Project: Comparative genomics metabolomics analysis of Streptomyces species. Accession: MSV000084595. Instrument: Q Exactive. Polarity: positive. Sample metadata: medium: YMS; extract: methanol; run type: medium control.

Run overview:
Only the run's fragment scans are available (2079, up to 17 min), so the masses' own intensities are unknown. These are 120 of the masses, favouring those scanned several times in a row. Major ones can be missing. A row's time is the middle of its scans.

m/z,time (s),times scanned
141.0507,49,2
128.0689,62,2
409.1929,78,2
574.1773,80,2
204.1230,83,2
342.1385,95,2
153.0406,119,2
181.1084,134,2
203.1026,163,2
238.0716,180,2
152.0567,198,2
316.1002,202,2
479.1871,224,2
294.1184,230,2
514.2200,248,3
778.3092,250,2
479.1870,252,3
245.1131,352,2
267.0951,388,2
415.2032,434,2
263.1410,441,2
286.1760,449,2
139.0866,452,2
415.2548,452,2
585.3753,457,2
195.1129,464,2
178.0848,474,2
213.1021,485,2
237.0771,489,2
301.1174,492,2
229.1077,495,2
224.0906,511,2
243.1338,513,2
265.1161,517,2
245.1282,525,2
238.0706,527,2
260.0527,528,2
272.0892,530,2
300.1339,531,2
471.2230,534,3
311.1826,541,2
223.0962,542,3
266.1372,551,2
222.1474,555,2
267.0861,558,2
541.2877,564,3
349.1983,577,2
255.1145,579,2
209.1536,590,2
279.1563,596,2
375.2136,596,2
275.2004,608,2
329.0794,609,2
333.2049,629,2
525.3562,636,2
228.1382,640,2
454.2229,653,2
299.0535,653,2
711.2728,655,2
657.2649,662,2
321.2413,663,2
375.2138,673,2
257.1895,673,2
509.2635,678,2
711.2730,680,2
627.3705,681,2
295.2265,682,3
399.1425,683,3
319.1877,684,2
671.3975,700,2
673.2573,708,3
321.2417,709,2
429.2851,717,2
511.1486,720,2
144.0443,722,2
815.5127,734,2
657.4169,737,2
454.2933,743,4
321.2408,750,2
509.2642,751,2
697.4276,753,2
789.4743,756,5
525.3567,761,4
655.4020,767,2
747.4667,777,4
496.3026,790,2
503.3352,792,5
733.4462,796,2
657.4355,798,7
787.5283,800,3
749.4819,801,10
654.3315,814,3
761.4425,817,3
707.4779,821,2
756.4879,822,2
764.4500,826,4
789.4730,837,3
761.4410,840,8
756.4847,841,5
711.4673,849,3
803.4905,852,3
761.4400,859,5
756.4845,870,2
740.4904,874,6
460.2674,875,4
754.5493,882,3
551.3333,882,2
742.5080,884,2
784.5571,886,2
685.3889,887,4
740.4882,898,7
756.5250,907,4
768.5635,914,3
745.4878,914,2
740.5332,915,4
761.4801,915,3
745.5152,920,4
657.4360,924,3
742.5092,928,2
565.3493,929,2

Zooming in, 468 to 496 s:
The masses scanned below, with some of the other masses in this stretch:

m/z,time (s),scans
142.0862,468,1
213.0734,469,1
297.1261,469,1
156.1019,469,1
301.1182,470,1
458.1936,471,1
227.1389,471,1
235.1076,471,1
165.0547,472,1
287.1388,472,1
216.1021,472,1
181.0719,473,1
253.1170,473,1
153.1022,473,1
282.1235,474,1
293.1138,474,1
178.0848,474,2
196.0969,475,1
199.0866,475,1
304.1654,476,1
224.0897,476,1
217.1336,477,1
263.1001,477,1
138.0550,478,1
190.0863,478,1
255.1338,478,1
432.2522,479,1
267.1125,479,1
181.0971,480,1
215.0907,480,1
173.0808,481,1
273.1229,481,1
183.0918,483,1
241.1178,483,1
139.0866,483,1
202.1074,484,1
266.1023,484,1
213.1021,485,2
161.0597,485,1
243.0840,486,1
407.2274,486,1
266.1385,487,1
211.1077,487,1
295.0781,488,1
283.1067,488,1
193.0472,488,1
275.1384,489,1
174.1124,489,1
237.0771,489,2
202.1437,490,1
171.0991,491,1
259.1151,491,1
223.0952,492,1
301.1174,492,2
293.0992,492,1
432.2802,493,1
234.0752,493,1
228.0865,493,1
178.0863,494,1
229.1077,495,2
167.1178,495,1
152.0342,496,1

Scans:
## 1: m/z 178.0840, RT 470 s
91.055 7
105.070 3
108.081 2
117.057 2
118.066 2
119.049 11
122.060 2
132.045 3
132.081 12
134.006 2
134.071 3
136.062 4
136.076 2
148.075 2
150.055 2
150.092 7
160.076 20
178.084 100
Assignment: The ion is C8H13NNaO2+. This ion alone may not settle the call.

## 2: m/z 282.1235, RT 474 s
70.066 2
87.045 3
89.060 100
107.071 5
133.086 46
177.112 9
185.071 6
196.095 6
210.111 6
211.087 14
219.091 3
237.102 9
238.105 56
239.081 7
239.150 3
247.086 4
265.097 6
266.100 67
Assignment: Ion C16H16N3O2+, likely [M+NH4]+ of C16H12N2O2; structure open.

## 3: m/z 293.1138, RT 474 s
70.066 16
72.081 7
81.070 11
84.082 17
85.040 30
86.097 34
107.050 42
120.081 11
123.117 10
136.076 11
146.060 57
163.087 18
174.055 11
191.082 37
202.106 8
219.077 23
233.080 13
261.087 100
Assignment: Candidate ion formulas, none certain: C14H17N2O5+, score 0.67. Top candidate: [M+H]+ of C14H16N2O5. If C14H17N2O5+: assigned ions: 261.087 C13H13N2O4+, 219.077 C11H11N2O3+, 191.082 C10H11N2O2+, 174.055 C10H8NO2+, 163.087 C9H11N2O+, 146.060 C9H8NO+, 136.076 C8H10NO+, 120.081 C8H10N+, 107.050 C7H7O+, 86.097 C5H12N+, 85.040 C3H5N2O+, 84.082 C5H10N+, 81.070 C6H9+, 72.081 C4H10N+, 70.066 C4H8N+. Mass differences fit CH4O to 261.087.

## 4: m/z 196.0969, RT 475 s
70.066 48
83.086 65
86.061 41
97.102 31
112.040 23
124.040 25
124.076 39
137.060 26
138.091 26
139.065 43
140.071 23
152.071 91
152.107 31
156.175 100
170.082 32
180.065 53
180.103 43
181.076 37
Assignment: The ion is C10H14NO3+. (p = 0.90).
Peak formulas, by exact mass:
m/z 180.065 C9H10NO3+ (loss of CH4)
m/z 170.082 C8H12NO3+ (loss of C2H2)
m/z 152.107 C9H14NO+ (loss of CO2)
m/z 152.071 C8H10NO2+ (loss of C2H4O)
m/z 140.071 C7H10NO2+ (loss of C3H4O)
m/z 138.091 C8H12NO+ (loss of C2H2O2)
m/z 137.060 C8H9O2+ (loss of C2H5NO)
m/z 124.076 C7H10NO+ (loss of C3H4O2)
m/z 124.040 C6H6NO2+ (loss of C4H8O)
m/z 112.040 C5H6NO2+ (loss of C5H8O)
m/z 97.102 C7H13+ (loss of C3HNO3)
m/z 86.061 C4H8NO+ (loss of C6H6O2)
m/z 83.086 C6H11+ (loss of C4H3NO3)
m/z 70.066 C4H8N+ (loss of C6H6O3)

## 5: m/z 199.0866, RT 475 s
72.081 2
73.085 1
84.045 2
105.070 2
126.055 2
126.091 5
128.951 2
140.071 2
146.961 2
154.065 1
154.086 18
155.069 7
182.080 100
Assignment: The ion is C12H11N2O+. A better scan would help confirm this. Some main peaks are unassigned, so the spectrum may be mixed.

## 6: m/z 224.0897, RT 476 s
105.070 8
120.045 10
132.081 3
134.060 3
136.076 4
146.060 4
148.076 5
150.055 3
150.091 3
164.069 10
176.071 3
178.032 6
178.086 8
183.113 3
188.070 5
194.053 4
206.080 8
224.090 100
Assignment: Mass differences fit H2O to 206.080, C2H4O2 to 164.069.

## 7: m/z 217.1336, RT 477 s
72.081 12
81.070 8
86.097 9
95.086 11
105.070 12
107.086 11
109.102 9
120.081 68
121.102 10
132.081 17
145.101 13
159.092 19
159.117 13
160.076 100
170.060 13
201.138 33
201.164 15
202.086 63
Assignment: Ion C13H17N2O+, likely [M+H]+ of C13H16N2O; structure open. (p = 0.78).
Peak formulas, by exact mass:
m/z 160.076 C10H10NO+ (loss of C3H7N)
m/z 159.117 C12H15+ (loss of CH2N2O)
m/z 159.092 C10H11N2+ (loss of C3H6O)
m/z 145.101 C11H13+ (loss of C2H4N2O)
m/z 132.081 C9H10N+ (loss of C4H7NO)
m/z 121.102 C9H13+ (loss of C4H4N2O)
m/z 120.081 C8H10N+ (loss of C5H7NO)
m/z 109.102 C8H13+ (loss of C5H4N2O)
m/z 107.086 C8H11+ (loss of C5H6N2O)
m/z 105.070 C8H9+ (loss of C5H8N2O)
m/z 95.086 C7H11+ (loss of C6H6N2O)
m/z 86.097 C5H12N+ (loss of C8H5NO)
m/z 81.070 C6H9+ (loss of C7H8N2O)
m/z 72.081 C4H10N+ (loss of C9H7NO)

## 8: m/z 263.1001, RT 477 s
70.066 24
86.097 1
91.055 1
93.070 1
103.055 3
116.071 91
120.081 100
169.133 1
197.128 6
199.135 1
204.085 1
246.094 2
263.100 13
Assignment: The ion is C11H16N2NaO4+. This ion alone may not settle the call. (p = 0.97).
Peak formulas, by exact mass:
m/z 263.100 C11H16N2NaO4+ (precursor)
m/z 120.081 C8H10N+ (loss of C3H6NNaO4)
m/z 116.071 C5H10NO2+ (loss of C6H6NNaO2)
m/z 70.066 C4H8N+ (loss of C7H8NNaO4)

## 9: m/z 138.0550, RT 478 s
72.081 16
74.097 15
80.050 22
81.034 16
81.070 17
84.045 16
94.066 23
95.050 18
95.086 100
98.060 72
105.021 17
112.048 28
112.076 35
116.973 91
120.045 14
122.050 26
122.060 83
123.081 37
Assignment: The ion is C7H8NO2+. Some main peaks are unassigned, so the spectrum may be mixed.

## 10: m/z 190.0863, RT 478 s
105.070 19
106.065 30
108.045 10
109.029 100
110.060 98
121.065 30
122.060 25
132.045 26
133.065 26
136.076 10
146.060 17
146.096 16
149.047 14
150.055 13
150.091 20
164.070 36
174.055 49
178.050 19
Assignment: Ion formula probably C11H12NO2+. (p = 0.76).
Peak formulas, by exact mass:
m/z 174.055 C10H8NO2+ (loss of CH4)
m/z 164.070 C9H10NO2+ (loss of C2H2)
m/z 150.055 C8H8NO2+ (loss of C3H4)
m/z 149.047 C8H7NO2+•
m/z 146.096 C10H12N+ (loss of CO2)
m/z 146.060 C9H8NO+ (loss of C2H4O)
m/z 136.076 C8H10NO+ (loss of C3H2O)
m/z 133.065 C9H9O+ (loss of C2H3NO)
m/z 132.045 C8H6NO+ (loss of C3H6O)
m/z 122.060 C7H8NO+ (loss of C4H4O)
m/z 121.065 C8H9O+ (loss of C3H3NO)
m/z 110.060 C6H8NO+ (loss of C5H4O)
m/z 109.029 C6H5O2+ (loss of C5H7N)
m/z 108.045 C6H6NO+ (loss of C5H6O)
m/z 106.065 C7H8N+ (loss of C4H4O2)
m/z 105.070 C8H9+ (loss of C3H3NO2)

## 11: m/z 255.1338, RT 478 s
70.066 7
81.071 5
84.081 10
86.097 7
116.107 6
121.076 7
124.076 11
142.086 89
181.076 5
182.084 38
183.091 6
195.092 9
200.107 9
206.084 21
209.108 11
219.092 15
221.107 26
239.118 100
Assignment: Ion formula probably C12H19N2O4+. This ion alone may not settle the call. Some main peaks are unassigned, so the spectrum may be mixed.

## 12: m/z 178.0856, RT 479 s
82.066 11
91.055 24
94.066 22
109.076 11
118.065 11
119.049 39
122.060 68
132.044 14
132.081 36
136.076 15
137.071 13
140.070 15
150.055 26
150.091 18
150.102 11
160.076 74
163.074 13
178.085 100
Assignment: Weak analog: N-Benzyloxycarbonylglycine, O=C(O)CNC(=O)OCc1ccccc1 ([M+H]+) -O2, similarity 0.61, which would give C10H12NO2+. Candidate ion formulas, none certain: C10H12NO2+, score 0.90. If C10H12NO2+: fragments: 160.076 C10H10NO+, 150.091 C9H12NO+, 150.055 C8H8NO2+, 140.070 C7H10NO2+, 136.076 C8H10NO+, 132.081 C9H10N+, 132.044 C8H6NO+, 122.060 C7H8NO+, 119.049 C8H7O+, 118.065 C8H8N+, 94.066 C6H8N+, 91.055 C7H7+, 82.066 C5H8N+. Mass differences fit H2O to 160.076, CO to 150.091, C2H4 to 150.055, CH2O2 to 132.081.

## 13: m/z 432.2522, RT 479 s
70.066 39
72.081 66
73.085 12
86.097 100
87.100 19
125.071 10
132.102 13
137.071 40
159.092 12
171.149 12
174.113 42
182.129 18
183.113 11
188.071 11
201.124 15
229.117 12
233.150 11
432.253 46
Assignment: Fragments with one fitting formula: 174.113 C8H16NO3+, 171.149 C9H19N2O+, 159.092 C10H11N2+, 137.071 C7H9N2O+, 132.102 C6H14NO2+, 125.071 C6H9N2O+, 86.097 C5H12N+.

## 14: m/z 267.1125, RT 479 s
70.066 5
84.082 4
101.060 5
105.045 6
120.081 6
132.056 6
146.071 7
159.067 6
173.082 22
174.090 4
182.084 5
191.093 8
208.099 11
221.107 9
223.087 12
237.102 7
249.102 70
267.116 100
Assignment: Reads as calcium adduct ion (CaC10H19N4O2+). (p = 0.61)

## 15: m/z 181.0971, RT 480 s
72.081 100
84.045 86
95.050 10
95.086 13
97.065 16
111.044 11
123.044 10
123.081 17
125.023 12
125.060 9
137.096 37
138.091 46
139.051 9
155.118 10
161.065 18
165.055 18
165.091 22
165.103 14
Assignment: Ion formula probably C9H13N2O2+. (p = 0.63).
Peak formulas, by exact mass:
m/z 138.091 C8H12NO+ (loss of HNCO)
m/z 125.060 C7H9O2+ (loss of C2H4N2)
m/z 123.081 C8H11O+ (loss of CH2N2O)
m/z 123.044 C7H7O2+ (loss of C2H6N2)
m/z 111.044 C6H7O2+ (loss of C3H6N2)
m/z 97.065 C6H9O+ (loss of C3H4N2O)
m/z 95.086 C7H11+ (loss of C2H2N2O2)
m/z 95.050 C6H7O+ (loss of C3H6N2O)
m/z 84.045 C4H6NO+ (loss of C5H7NO)
m/z 72.081 C4H10N+ (loss of C5H3NO2)

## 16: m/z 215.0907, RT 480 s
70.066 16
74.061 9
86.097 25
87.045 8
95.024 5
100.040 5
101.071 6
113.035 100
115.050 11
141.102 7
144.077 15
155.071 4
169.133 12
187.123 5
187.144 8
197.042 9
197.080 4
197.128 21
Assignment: Fragments with one fitting formula: 144.077 C5H10N3O2+, 141.102 C7H13N2O+, 95.024 C4H3N2O+, 87.045 C4H7O2+.

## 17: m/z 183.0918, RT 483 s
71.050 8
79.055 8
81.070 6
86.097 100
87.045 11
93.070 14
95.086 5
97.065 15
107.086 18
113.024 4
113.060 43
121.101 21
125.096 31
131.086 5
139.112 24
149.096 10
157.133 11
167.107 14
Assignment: Fragments with one fitting formula: 121.101 C9H13+, 86.097 C5H12N+, 81.070 C6H9+, 79.055 C6H7+.

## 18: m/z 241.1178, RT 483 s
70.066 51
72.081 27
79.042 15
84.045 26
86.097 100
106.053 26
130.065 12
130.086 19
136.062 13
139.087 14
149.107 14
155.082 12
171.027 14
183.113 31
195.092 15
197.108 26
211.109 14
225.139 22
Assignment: Ion C11H17N2O4+, likely [M+H]+ of C11H16N2O4; structure open. A better scan would help confirm this. (p = 0.75).
Peak formulas, by exact mass:
m/z 211.109 C10H15N2O3+ (loss of CH2O)
m/z 183.113 C9H15N2O2+ (loss of C2H2O2)
m/z 155.082 C7H11N2O2+ (loss of C4H6O2)
m/z 149.107 C9H13N2+ (loss of C2H4O4)
m/z 139.087 C7H11N2O+ (loss of C4H6O3)
m/z 130.086 C6H12NO2+ (loss of C5H5NO2)
m/z 130.065 C9H8N+
m/z 106.053 C6H6N2+•
m/z 86.097 C5H12N+ (loss of C6H5NO4)
m/z 84.045 C4H6NO+ (loss of C7H11NO3)
m/z 79.042 C5H5N+•
m/z 72.081 C4H10N+ (loss of C7H7NO4)
m/z 70.066 C4H8N+ (loss of C7H9NO4)

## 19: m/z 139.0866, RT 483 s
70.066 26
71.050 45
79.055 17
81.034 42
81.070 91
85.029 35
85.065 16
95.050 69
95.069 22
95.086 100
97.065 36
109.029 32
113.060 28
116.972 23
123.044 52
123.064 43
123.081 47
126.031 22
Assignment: The ion is C7H11N2O+.

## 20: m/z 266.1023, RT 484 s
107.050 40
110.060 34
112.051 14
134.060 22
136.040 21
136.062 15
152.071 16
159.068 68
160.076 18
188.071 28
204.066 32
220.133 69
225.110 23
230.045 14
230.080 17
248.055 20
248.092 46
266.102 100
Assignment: Ion formula probably C13H16NO5+. A better scan would help confirm this. (p = 0.81).
Peak formulas, by exact mass:
m/z 266.102 C13H16NO5+ (precursor)
m/z 248.092 C13H14NO4+ (loss of H2O)
m/z 204.066 C11H10NO3+ (loss of C2H6O2)
m/z 188.071 C11H10NO2+ (loss of C2H6O3)
m/z 160.076 C10H10NO+ (loss of C3H6O4)
m/z 159.068 C10H9NO+•
m/z 152.071 C8H10NO2+ (loss of C5H6O3)
m/z 136.040 C7H6NO2+ (loss of C6H10O3)
m/z 134.060 C8H8NO+ (loss of C5H8O4)
m/z 110.060 C6H8NO+ (loss of C7H8O4)
m/z 107.050 C7H7O+ (loss of C6H9NO4)

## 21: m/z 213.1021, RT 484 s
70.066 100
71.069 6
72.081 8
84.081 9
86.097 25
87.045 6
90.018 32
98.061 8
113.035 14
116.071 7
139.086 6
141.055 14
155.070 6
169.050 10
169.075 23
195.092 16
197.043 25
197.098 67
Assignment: Ion C13H13N2O+, likely [M+H]+ of C13H12N2O; structure open.

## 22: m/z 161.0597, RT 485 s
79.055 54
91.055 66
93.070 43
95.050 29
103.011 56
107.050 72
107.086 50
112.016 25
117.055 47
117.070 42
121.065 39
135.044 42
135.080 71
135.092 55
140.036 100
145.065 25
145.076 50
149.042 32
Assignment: Ion formula probably C10H9O2+. Some main peaks are unassigned, so the spectrum may be mixed.

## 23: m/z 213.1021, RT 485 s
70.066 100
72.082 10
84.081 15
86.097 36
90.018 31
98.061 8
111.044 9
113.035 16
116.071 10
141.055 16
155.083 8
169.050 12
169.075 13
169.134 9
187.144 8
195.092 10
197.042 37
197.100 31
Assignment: Ion C13H13N2O+, likely [M+H]+ of C13H12N2O; structure open.

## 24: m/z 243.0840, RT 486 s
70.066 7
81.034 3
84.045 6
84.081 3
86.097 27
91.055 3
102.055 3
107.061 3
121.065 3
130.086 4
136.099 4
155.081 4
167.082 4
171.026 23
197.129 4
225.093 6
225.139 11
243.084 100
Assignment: Fragments with one fitting formula: 167.082 C8H11N2O2+, 107.061 C6H7N2+, 102.055 C4H8NO2+, 91.055 C7H7+, 84.081 C5H10N+, 84.045 C4H6NO+, 81.034 C5H5O+.

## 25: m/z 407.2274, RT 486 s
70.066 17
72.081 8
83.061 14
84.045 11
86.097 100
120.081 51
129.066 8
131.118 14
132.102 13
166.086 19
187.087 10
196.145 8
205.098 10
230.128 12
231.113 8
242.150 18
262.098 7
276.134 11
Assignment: [M+H]+ of C20H30N4O5; a weak lead is Leu-Gln-Phe, CC(C)CC(N)C(=O)NC(CCC(N)=O)C(=O)NC(Cc1ccccc1)C(=O)O or something close to it. (p = 0.52).
Candidates for C20H30N4O5 [M+H]+, with the chance of each:
0.38 Leu-Gln-Phe, CC(C)CC(N)C(=O)NC(CCC(N)=O)C(=O)NC(Cc1ccccc1)C(=O)O
0.04 Ile-Gln-Phe, CCC(C)C(N)C(=O)NC(CCC(N)=O)C(=O)NC(Cc1ccccc1)C(=O)O
0.58 other
Peak formulas, by exact mass:
m/z 276.134 C14H18N3O3+ (loss of C6H13NO2)
m/z 242.150 C11H20N3O3+ (loss of C9H11NO2)
m/z 231.113 C13H15N2O2+ (loss of C7H16N2O3)
m/z 205.098 C11H13N2O2+
m/z 196.145 C10H18N3O+
m/z 187.087 C11H11N2O+
m/z 166.086 C9H12NO2+
m/z 132.102 C6H14NO2+
m/z 131.118 C6H15N2O+
m/z 129.066 C5H9N2O2+
m/z 120.081 C8H10N+
m/z 86.097 C5H12N+
m/z 84.045 C4H6NO+
m/z 83.061 C4H7N2+
m/z 72.081 C4H10N+
m/z 70.066 C4H8N+

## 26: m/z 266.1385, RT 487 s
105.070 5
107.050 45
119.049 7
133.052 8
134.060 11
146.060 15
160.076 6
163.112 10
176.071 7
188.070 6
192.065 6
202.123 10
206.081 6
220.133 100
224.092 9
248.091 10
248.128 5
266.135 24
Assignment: The ion is C14H20NO4+. (p = 1.00). Class: Organooxygen compounds.
Peak formulas, by exact mass:
m/z 248.128 C14H18NO3+ (loss of H2O)
m/z 224.092 C11H14NO4+ (loss of C3H6)
m/z 220.133 C13H18NO2+ (loss of CH2O2)
m/z 206.081 C11H12NO3+ (loss of C3H8O)
m/z 202.123 C13H16NO+ (loss of CH2O2 + H2O)
m/z 192.065 C10H10NO3+ (loss of C4H10O)
m/z 188.070 C11H10NO2+
m/z 176.071 C10H10NO2+ (loss of C4H10O2)
m/z 163.112 C11H15O+ (loss of C3H5NO3)
m/z 160.076 C10H10NO+ (loss of C4H10O3)
m/z 146.060 C9H8NO+ (loss of C5H12O3)
m/z 134.060 C8H8NO+ (loss of C6H12O3)
m/z 119.049 C8H7O+ (loss of C6H13NO3)
m/z 107.050 C7H7O+ (loss of C7H13NO3)
m/z 105.070 C8H9+ (loss of C6H11NO4)

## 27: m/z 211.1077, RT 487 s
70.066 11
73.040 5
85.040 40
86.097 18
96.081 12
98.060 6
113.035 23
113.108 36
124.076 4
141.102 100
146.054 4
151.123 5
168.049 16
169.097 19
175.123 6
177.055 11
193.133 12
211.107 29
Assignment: The ion is C10H15N2O3+. (p = 0.94). Class: Carboxylic acids and derivatives.
Candidates for C10H14N2O3 [M+H]+, with the chance of each:
0.12 1-acetyl-3-(2-methylpropylidene)piperazine-2,5-dione, CC(=O)N1CC(=O)NC(=CC(C)C)C1=O
0.88 other
Peak formulas, by exact mass:
m/z 211.107 C10H15N2O3+ (precursor)
m/z 169.097 C8H13N2O2+ (loss of C2H2O)
m/z 141.102 C7H13N2O+ (loss of C3H2O2)
m/z 113.108 C6H13N2+ (loss of C4H2O3)
m/z 113.035 C4H5N2O2+ (loss of C6H10O)
m/z 98.060 C5H8NO+ (loss of C5H7NO2)
m/z 96.081 C6H10N+ (loss of C4H5NO3)
m/z 86.097 C5H12N+ (loss of C5H3NO3)
m/z 85.040 C3H5N2O+ (loss of C7H10O2)
m/z 73.040 C2H5N2O+ (loss of C8H10O2)
m/z 70.066 C4H8N+ (loss of C6H7NO3)

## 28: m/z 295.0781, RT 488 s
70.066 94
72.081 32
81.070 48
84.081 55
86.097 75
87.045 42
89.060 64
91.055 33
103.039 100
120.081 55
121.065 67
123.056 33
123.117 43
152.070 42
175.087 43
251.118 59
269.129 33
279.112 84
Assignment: Ion formula probably C10H19N2O4S2+. This spectrum alone may not be enough to confirm it. (p = 0.62).
Candidates for C10H18N2O4S2 [M+H]+, with the chance of each:
0.26 CCC(C)C1=NC(C(=O)NCCS(=O)(=O)O)CS1
0.74 other
Peak formulas, by exact mass:
m/z 175.087 C10H11N2O+
m/z 152.070 C8H10NO2+
m/z 123.117 C9H15+ (loss of CH4N2O4S2)
m/z 123.056 C6H7N2O+
m/z 121.065 C8H9O+
m/z 120.081 C8H10N+
m/z 103.039 C4H7O3+ (loss of C6H12N2OS2)
m/z 91.055 C7H7+
m/z 89.060 C4H9O2+
m/z 87.045 C4H7O2+
m/z 86.097 C5H12N+
m/z 84.081 C5H10N+
m/z 81.070 C6H9+
m/z 72.081 C4H10N+
m/z 70.066 C4H8N+

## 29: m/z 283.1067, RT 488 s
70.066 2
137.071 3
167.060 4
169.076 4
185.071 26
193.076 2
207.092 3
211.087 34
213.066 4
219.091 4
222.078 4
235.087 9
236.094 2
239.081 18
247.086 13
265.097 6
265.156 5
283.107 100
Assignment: Ion C16H15N2O3+, likely [M+H]+ of C16H14N2O3; structure open. (p = 0.85).
Peak formulas, by exact mass:
m/z 283.107 C16H15N2O3+ (precursor)
m/z 265.097 C16H13N2O2+ (loss of H2O)
m/z 247.086 C16H11N2O+ (loss of 2 H2O)
m/z 239.081 C14H11N2O2+ (loss of C2H4O)
m/z 235.087 C15H11N2O+ (loss of CH4O2)
m/z 222.078 C14H10N2O+•
m/z 219.091 C15H11N2+ (loss of CH2O2 + H2O)
m/z 213.066 C12H9N2O2+ (loss of C4H6O)
m/z 211.087 C13H11N2O+ (loss of C3H4O2)
m/z 207.092 C14H11N2+ (loss of C2H4O3)
m/z 193.076 C13H9N2+ (loss of C3H6O3)
m/z 185.071 C11H9N2O+ (loss of C5H6O2)
m/z 169.076 C11H9N2+ (loss of C5H6O3)
m/z 167.060 C11H7N2+ (loss of C5H8O3)
m/z 137.071 C7H9N2O+ (loss of C9H6O2)
m/z 70.066 C4H8N+

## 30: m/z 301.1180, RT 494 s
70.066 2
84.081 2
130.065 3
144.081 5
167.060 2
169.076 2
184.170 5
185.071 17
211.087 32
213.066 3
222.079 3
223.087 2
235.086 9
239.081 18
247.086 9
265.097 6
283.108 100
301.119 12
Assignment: [M+H]+ of C16H16N2O4; best candidate, uncertain: 3,4,5-trihydroxy-1-(9H-pyrido[3,4-b]indol-1-yl)pentan-1-one, O=C(CC(O)C(O)CO)c1nccc2c1[nH]c1ccccc12. (p = 0.63). Class: Harmala alkaloids.
Candidates for C16H16N2O4 [M+H]+, with the chance of each:
0.63 3,4,5-trihydroxy-1-(9H-pyrido[3,4-b]indol-1-yl)pentan-1-one, O=C(CC(O)C(O)CO)c1nccc2c1[nH]c1ccccc12
0.03 3,4,5-trihydroxy-2-(9H-pyrido[3,4-b]indol-1-yl)pentanal, O=CC(c1nccc2c1[nH]c1ccccc12)C(O)C(O)CO
0.34 other
Peak formulas, by exact mass:
m/z 301.119 C16H17N2O4+ (precursor)
m/z 283.108 C16H15N2O3+ (loss of H2O)
m/z 265.097 C16H13N2O2+ (loss of 2 H2O)
m/z 247.086 C16H11N2O+ (loss of 3 H2O)
m/z 239.081 C14H11N2O2+ (loss of C2H6O2)
m/z 235.086 C15H11N2O+
m/z 211.087 C13H11N2O+ (loss of C3H6O3)
m/z 185.071 C11H9N2O+ (loss of C5H8O3)
m/z 144.081 C10H10N+ (loss of C6H7NO4)

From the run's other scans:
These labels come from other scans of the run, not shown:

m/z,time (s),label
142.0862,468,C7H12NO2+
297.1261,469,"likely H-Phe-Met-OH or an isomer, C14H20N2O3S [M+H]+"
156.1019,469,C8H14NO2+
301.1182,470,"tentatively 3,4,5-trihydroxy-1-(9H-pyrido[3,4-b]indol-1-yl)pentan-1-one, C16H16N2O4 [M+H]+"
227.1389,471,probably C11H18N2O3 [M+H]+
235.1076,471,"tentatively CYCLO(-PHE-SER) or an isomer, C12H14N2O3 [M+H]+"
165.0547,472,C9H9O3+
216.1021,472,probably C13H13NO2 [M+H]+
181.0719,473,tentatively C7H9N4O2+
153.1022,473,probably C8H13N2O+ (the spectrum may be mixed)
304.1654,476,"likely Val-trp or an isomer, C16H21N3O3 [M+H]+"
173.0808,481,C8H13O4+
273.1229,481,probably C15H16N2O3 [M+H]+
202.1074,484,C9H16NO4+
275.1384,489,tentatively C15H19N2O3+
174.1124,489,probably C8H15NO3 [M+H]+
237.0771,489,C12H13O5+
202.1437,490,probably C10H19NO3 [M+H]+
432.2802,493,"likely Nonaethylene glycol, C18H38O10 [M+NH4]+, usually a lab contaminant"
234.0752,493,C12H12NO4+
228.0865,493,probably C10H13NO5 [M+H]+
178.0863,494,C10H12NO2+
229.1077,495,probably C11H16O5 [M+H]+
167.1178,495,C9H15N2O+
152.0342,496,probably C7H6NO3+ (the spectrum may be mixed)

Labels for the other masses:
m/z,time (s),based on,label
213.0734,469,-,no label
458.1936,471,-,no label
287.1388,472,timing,probably [M+H-NH3]+ of the molecule that gives 304.1654 (likely Val-trp or an isomer)
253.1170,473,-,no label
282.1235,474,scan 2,probably C16H12N2O2 [M+NH4]+
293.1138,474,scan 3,no label
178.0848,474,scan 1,probably C8H13NNaO2+
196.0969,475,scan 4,C10H14NO3+
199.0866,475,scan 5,probably C12H11N2O+ (the spectrum may be mixed)
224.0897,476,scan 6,no label
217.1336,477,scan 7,probably C13H16N2O [M+H]+
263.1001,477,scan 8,probably C11H16N2NaO4+
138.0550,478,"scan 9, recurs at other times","probably C7H8NO2+ (the spectrum may be mixed) (perhaps background, or a peak's tail)"
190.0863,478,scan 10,tentatively C11H12NO2+
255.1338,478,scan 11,tentatively C12H19N2O4+ (the spectrum may be mixed)
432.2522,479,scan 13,no label
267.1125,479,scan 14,probably a calcium adduct ion
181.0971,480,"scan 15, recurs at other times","tentatively C9H13N2O2+ (perhaps background, or a peak's tail)"
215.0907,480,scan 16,no label
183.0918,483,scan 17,no label
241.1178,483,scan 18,probably C11H16N2O4 [M+H]+
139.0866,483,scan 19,probably C7H11N2O+
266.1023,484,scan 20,tentatively C13H16NO5+
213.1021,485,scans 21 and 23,probably C13H12N2O [M+H]+
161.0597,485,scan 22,tentatively C10H9O2+ (the spectrum may be mixed)
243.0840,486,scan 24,no label
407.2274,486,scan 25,"tentatively Leu-Gln-Phe or an isomer, C20H30N4O5 [M+H]+"
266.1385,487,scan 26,C14H20NO4+
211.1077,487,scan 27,C10H15N2O3+
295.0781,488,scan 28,tentatively C10H19N2O4S2+
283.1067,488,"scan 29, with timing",probably [M+H-H2O]+ of the molecule that gives 301.1174 (C16H16N2O4)
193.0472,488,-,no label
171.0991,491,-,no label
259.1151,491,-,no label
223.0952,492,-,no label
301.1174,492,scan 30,"tentatively 3,4,5-trihydroxy-1-(9H-pyrido[3,4-b]indol-1-yl)pentan-1-one, C16H16N2O4 [M+H]+"
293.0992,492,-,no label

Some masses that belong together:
- At 476 s, 2 masses probably come from one molecule, likely Val-trp or an isomer (C16H21N3O3): 304.1654 [M+H]+ and 287.1388 [M+H-NH3]+.
- At 492 s, 2 masses probably come from one molecule, tentatively 3,4,5-trihydroxy-1-(9H-pyrido[3,4-b]indol-1-yl)pentan-1-one (C16H16N2O4): 301.1174 [M+H]+ and 283.1067 [M+H-H2O]+.